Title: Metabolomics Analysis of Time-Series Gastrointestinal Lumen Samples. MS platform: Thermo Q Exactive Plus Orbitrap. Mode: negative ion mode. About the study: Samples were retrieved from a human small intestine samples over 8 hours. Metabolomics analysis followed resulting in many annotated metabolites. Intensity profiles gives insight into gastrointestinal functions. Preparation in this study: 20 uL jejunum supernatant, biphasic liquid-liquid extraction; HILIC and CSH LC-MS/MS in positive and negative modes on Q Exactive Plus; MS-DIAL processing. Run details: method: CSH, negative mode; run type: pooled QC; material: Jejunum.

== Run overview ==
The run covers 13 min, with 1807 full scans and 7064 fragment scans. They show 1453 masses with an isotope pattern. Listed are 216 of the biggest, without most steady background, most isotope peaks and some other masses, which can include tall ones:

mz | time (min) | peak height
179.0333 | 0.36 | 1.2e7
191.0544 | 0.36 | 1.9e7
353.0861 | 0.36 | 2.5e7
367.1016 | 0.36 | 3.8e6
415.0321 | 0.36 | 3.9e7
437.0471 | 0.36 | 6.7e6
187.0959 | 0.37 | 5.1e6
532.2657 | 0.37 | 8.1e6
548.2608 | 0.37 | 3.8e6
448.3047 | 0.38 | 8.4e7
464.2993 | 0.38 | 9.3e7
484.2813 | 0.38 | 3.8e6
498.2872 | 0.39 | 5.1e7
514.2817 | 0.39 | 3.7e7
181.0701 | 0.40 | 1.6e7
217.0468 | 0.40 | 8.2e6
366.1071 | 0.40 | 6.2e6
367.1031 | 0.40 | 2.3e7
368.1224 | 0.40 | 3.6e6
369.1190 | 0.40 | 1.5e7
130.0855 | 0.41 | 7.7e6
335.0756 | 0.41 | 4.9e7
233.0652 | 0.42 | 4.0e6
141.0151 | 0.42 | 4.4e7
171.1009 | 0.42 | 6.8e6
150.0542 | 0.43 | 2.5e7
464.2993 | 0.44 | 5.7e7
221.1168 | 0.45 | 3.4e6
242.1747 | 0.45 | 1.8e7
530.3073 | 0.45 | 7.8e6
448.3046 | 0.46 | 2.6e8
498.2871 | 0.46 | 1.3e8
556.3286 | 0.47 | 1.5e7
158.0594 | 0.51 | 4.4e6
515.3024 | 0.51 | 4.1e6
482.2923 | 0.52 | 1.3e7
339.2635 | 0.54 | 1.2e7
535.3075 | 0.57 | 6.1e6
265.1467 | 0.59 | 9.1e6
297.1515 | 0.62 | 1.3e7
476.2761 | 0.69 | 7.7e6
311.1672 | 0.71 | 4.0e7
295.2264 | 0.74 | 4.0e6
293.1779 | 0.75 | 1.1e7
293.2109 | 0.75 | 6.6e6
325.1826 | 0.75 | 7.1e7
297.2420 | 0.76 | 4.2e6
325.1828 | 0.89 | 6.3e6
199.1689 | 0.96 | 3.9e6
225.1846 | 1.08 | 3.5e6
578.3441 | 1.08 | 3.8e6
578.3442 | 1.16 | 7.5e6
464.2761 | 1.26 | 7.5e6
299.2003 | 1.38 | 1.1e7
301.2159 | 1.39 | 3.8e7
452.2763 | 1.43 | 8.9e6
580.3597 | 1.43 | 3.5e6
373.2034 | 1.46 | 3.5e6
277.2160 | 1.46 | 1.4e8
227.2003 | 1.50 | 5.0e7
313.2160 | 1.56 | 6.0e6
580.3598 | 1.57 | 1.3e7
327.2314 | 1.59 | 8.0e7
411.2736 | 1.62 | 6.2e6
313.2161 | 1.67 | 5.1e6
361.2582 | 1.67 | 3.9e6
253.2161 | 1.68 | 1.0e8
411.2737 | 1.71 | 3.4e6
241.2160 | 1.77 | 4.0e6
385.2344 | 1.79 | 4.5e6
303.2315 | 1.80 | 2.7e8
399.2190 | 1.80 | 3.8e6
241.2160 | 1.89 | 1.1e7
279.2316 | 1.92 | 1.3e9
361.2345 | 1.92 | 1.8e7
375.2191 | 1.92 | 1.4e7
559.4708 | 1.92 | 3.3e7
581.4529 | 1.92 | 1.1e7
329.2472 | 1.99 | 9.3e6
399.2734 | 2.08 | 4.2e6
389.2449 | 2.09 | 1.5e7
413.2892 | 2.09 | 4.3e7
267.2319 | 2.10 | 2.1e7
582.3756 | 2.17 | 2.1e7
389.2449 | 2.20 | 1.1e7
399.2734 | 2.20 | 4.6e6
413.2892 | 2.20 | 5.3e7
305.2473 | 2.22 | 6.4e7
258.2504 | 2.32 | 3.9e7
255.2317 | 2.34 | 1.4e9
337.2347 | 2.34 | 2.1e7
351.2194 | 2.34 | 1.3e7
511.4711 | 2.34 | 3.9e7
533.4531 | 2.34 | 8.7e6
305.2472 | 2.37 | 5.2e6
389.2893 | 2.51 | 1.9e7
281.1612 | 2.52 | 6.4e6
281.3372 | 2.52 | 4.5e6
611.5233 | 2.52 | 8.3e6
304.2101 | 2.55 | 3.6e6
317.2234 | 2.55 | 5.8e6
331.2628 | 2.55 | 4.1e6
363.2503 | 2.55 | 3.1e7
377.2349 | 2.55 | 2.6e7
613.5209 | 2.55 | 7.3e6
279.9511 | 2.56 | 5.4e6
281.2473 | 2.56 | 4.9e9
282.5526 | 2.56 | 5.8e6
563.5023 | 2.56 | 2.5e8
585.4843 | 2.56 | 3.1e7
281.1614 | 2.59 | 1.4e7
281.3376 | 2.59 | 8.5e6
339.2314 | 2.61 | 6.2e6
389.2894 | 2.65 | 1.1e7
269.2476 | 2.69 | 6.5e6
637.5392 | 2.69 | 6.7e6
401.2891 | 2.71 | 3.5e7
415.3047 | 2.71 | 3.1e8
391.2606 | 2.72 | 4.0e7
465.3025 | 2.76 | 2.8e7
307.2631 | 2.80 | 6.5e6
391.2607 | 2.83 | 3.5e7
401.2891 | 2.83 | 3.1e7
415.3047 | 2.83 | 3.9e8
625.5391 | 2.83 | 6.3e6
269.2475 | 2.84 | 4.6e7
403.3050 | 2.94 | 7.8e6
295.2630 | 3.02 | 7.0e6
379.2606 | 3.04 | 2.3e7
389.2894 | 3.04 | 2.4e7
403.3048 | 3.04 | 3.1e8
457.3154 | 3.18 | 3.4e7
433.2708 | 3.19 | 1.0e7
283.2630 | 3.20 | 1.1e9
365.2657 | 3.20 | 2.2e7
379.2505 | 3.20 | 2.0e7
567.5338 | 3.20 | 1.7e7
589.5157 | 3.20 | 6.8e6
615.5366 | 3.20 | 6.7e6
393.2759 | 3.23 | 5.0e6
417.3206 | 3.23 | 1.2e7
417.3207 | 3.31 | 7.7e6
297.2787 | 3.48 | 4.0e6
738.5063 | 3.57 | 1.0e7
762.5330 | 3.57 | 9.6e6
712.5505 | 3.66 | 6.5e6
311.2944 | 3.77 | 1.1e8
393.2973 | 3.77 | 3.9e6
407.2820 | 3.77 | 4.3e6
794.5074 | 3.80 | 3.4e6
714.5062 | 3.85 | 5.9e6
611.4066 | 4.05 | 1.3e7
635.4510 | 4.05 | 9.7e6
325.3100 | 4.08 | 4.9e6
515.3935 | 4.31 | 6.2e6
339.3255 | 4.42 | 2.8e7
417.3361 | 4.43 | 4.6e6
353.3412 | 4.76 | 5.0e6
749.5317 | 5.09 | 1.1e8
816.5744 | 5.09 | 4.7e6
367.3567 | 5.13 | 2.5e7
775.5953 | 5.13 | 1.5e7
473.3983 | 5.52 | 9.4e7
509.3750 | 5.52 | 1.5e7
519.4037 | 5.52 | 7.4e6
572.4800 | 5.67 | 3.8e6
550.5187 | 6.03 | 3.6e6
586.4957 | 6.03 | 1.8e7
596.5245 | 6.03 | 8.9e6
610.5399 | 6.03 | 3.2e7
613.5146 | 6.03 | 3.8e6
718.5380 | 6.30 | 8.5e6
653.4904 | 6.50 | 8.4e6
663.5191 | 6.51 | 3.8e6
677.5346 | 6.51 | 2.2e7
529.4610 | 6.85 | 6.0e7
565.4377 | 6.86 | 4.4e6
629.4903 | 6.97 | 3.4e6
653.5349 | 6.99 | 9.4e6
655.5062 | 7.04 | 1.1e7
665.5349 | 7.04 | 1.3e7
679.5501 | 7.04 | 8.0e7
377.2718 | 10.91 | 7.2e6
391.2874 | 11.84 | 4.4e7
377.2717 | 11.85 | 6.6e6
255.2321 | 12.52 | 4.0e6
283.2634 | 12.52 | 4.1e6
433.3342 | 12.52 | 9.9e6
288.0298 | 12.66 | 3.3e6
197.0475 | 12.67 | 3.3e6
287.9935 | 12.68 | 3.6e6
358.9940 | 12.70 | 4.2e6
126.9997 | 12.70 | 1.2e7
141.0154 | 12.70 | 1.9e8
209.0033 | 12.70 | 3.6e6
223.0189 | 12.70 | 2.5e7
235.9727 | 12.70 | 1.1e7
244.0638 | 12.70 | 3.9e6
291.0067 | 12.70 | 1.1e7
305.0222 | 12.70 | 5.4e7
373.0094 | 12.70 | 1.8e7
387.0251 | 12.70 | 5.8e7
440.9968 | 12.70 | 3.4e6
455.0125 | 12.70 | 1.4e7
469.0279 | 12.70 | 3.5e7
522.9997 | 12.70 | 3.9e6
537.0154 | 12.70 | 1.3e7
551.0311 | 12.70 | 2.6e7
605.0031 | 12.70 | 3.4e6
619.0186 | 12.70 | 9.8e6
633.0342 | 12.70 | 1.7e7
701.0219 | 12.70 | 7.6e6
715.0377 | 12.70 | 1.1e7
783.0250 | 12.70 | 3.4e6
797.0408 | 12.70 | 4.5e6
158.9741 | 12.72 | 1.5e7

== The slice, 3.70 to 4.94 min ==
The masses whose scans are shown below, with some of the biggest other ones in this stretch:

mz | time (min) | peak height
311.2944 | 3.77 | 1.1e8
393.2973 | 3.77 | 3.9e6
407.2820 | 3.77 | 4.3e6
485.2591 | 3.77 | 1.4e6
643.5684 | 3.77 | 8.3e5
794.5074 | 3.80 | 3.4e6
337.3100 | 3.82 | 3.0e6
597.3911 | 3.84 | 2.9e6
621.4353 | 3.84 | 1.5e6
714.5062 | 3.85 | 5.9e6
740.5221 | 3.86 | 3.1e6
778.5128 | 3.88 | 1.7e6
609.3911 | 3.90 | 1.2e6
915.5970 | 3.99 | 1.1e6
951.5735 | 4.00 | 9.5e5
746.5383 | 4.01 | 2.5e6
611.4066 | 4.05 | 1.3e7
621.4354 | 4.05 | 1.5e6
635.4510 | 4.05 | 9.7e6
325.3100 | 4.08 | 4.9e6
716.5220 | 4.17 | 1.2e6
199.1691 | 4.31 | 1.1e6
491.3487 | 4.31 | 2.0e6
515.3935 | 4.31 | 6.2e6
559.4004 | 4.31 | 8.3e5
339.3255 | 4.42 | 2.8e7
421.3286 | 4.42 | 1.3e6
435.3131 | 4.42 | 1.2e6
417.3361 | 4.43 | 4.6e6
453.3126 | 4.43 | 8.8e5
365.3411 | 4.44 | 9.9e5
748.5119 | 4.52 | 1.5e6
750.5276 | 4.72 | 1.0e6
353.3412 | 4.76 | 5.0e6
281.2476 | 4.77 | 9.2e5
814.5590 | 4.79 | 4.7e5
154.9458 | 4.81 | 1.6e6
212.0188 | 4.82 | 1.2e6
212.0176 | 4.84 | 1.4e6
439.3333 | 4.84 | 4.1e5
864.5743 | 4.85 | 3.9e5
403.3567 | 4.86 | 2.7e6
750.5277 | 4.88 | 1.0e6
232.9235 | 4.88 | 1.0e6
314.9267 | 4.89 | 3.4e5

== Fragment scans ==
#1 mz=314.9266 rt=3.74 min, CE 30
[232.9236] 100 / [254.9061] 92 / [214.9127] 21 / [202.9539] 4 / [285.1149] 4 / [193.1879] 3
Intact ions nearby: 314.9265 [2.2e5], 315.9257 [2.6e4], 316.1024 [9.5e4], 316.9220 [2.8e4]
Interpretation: Likely inorganic or metal-containing ion.

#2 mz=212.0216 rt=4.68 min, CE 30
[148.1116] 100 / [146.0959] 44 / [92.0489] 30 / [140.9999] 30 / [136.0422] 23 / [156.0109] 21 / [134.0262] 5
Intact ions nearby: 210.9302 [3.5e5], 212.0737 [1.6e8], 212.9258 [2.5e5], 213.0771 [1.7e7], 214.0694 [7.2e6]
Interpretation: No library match. No confident formula. The spectrum may be mixed.

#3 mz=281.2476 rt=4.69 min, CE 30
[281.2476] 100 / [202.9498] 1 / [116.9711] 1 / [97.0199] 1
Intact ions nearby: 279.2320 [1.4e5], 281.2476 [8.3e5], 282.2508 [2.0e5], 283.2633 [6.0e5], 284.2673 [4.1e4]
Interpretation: Best ion formula, uncertain: C18H33O2-.

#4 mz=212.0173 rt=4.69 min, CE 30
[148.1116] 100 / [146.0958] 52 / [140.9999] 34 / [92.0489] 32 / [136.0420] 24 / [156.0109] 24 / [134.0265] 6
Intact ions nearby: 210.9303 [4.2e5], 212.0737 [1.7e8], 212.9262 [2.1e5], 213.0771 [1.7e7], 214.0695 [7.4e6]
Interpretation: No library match. No confident formula. The spectrum may be mixed.

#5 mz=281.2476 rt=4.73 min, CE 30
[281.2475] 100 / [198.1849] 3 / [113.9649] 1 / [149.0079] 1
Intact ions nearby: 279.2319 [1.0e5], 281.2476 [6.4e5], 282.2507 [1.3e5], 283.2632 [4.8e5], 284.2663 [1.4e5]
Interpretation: Best ion formula, uncertain: C18H33O2-.

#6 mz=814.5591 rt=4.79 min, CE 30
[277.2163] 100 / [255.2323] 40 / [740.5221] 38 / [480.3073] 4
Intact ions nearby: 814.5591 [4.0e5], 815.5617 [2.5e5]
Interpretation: Likely formula C42H78NO8P ([M+CH3COO]-, ion C44H81NO10P-). Likely class: Glycerophospholipids.
Fragment ions: 740.5221 = C41H75NO8P- loss of C3H6O2; 277.2163 = C18H29O2-; 255.2323 = C16H31O2-

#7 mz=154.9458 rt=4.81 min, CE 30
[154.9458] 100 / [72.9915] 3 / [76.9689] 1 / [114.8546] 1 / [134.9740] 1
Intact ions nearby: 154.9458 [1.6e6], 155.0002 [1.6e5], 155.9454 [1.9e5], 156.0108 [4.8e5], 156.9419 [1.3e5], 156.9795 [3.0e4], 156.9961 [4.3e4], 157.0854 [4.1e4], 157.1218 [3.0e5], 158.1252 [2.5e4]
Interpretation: Likely inorganic or metal-containing ion.

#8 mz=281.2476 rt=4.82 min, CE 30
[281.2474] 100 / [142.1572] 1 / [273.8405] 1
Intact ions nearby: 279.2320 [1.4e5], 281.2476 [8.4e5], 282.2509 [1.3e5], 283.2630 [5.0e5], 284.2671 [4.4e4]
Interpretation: Best ion formula, uncertain: C18H33O2-. This scan alone may not settle the call.

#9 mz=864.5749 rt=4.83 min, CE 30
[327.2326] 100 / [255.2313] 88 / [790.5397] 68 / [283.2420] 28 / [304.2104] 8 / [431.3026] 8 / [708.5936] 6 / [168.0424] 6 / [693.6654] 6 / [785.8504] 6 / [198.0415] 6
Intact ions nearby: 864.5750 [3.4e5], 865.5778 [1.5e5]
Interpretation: Fragments are those of a phosphatidylcholine. Mass fits PC 16:0_22:6, C46H80NO8P, as [M+CH3COO]-. Chain lengths come from the fragments; sn-positions and double-bond positions are open.
Fragment ions: 327.2326 = C22H31O2-; 304.2104 = C15H30NO5-; 283.2420 = C21H31-; 255.2313 = C16H31O2-; 168.0424 = C4H11NO4P-

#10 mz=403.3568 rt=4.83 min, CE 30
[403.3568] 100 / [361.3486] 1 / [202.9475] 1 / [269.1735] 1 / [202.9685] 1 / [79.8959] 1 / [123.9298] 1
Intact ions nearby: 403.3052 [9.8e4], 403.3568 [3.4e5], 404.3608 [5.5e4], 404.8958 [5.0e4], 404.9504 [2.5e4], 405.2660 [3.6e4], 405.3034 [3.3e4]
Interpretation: Ion formula C27H47O2-; adduct and structure open. This scan alone may not settle the call.

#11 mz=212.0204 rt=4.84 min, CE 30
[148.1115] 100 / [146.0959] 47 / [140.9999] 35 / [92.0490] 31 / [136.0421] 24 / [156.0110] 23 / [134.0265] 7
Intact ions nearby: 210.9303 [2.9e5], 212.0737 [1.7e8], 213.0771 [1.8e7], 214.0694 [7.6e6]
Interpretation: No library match. No confident formula.

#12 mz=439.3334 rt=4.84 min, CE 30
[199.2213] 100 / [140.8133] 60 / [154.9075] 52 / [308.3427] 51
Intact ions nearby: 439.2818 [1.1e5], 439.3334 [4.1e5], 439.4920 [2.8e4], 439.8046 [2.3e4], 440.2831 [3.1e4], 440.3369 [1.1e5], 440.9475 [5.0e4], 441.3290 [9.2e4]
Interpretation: Ion formula C27H48ClO2-; adduct and structure open. This ion alone may not settle the call. Much of the strong signal is not assigned to this ion.

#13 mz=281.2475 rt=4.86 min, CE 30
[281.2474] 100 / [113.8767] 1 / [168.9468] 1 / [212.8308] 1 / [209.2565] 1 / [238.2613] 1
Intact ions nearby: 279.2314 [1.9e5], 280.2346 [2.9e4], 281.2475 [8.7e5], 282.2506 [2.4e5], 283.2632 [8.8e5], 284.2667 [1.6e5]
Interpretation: Best ion formula, uncertain: C18H33O2-. May be an in-source fragment.

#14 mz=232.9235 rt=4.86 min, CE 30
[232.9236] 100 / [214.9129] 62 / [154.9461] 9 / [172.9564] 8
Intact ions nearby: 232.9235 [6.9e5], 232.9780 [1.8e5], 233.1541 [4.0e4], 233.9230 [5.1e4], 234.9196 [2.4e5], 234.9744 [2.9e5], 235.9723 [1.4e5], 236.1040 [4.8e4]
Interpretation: Likely inorganic or metal-containing ion.

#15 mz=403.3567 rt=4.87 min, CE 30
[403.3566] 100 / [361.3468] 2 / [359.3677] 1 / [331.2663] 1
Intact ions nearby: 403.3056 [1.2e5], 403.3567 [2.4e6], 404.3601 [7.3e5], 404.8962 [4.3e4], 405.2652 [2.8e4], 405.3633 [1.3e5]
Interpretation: Likely 5-henicosylbenzene-1,3-diol, CCCCCCCCCCCCCCCCCCCCCc1cc(O)cc(O)c1 or a close isomer (C27H48O2, [M-H]-).
Structure candidates for C27H48O2 [M-H]-, most likely first: 37% 5-henicosylbenzene-1,3-diol, CCCCCCCCCCCCCCCCCCCCCc1cc(O)cc(O)c1; 6% 4-(7,7-dimethylnonyl)-5-(7,7-dimethyloctyl)benzene-1,3-diol, CCC(C)(C)CCCCCCc1c(O)cc(O)cc1CCCCCCC(C)(C)C; 57% other
Fragment ions: 403.3566 = precursor; 361.3468 = C25H45O- loss of C2H2O; 359.3677 = C26H47- loss of CO2

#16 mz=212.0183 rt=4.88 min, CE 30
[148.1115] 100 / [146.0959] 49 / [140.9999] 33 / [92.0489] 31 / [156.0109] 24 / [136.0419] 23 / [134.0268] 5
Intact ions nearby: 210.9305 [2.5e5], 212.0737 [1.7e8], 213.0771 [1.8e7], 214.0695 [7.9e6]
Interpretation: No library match. No confident formula. The spectrum may be mixed.

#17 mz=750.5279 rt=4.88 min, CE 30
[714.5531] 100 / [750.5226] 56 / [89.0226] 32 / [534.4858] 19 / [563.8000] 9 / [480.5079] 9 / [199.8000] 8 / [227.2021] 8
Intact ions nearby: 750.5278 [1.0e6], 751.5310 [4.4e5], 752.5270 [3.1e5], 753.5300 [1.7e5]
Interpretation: Best ion formula, uncertain: C40H77ClNO9-. This scan alone may not settle the call.

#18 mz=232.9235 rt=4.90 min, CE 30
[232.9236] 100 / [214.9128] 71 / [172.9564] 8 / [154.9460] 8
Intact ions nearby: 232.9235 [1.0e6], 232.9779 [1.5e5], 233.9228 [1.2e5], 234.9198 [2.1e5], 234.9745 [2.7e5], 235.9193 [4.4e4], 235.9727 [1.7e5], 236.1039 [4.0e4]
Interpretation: Likely inorganic or metal-containing ion.

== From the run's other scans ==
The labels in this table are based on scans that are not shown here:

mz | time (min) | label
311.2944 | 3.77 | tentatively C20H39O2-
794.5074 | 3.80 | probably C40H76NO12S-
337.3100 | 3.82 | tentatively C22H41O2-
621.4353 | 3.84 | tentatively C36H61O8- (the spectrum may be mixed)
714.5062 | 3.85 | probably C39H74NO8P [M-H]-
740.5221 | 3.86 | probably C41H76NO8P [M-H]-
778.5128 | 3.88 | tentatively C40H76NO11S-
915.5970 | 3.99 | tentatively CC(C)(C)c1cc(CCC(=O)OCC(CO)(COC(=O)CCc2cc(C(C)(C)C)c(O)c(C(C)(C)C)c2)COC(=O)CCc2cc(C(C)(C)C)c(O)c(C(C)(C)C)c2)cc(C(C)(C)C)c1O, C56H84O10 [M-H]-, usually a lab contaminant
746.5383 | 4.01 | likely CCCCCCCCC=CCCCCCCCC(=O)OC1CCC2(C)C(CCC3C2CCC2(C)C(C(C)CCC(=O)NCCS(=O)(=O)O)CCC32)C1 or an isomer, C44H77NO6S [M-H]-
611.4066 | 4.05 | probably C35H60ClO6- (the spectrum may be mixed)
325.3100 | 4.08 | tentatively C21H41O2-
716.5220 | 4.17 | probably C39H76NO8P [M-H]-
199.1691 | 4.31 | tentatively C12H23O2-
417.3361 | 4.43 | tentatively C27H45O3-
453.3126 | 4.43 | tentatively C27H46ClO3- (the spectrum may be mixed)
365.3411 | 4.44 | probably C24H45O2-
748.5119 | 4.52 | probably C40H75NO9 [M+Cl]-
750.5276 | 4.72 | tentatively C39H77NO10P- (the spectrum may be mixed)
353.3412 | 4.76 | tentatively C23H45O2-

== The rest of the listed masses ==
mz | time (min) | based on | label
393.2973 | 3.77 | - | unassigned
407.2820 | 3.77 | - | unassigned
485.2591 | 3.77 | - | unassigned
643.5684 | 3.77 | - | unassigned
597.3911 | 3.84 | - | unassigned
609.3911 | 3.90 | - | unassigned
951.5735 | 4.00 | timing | probably [M+Cl]- of the molecule that gives 915.5970 (C56H84O10), usually a lab contaminant
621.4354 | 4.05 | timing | probably [M+HCOO]- of the molecule that gives 611.4066 (C35H60O6)
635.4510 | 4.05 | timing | probably [M+CH3COO]- of the molecule that gives 611.4066 (C35H60O6)
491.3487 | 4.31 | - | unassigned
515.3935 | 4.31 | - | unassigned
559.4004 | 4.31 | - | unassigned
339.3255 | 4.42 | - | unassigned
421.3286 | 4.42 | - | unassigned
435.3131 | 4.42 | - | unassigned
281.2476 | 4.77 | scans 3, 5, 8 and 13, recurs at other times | tentatively C18H33O2- (perhaps background, or a peak's tail)
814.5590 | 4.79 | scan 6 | probably C42H78NO8P [M+CH3COO]-
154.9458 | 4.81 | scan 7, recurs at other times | probably an inorganic or metal-containing ion (perhaps background, or a peak's tail)
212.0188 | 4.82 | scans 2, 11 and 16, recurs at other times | unassigned (perhaps background, or a peak's tail)
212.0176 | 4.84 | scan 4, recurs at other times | unassigned (perhaps background, or a peak's tail)
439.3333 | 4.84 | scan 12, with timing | probably [M+Cl]- of the molecule that gives 403.3567 (likely 5-henicosylbenzene-1,3-diol or an isomer)
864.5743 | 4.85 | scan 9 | PC 16:0_22:6, C46H80NO8P [M+CH3COO]-
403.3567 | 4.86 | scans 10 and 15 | likely 5-henicosylbenzene-1,3-diol or an isomer, C27H48O2 [M-H]-
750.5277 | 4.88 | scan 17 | tentatively C40H77ClNO9-
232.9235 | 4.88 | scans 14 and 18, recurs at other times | probably an inorganic or metal-containing ion (perhaps background, or a peak's tail)
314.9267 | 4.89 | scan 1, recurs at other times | probably an inorganic or metal-containing ion (perhaps background, or a peak's tail)

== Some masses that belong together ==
- At 3.99 min, 2 masses probably come from one molecule, tentatively CC(C)(C)c1cc(CCC(=O)OCC(CO)(COC(=O)CCc2cc(C(C)(C)C)c(O)c(C(C)(C)C)c2)COC(=O)CCc2cc(C(C)(C)C)c(O)c(C(C)(C)C)c2)cc(C(C)(C)C)c1O (C56H84O10), usually a lab contaminant: 915.5970 [M-H]- and 951.5735 [M+Cl]-.
- At 4.05 min, 3 masses probably come from one molecule, C35H60O6: 611.4066 [M+Cl]-, 621.4354 [M+HCOO]- and 635.4510 [M+CH3COO]-.
- At 4.86 min, 2 masses probably come from one molecule, likely 5-henicosylbenzene-1,3-diol or an isomer (C27H48O2): 403.3567 [M-H]- and 439.3333 [M+Cl]-.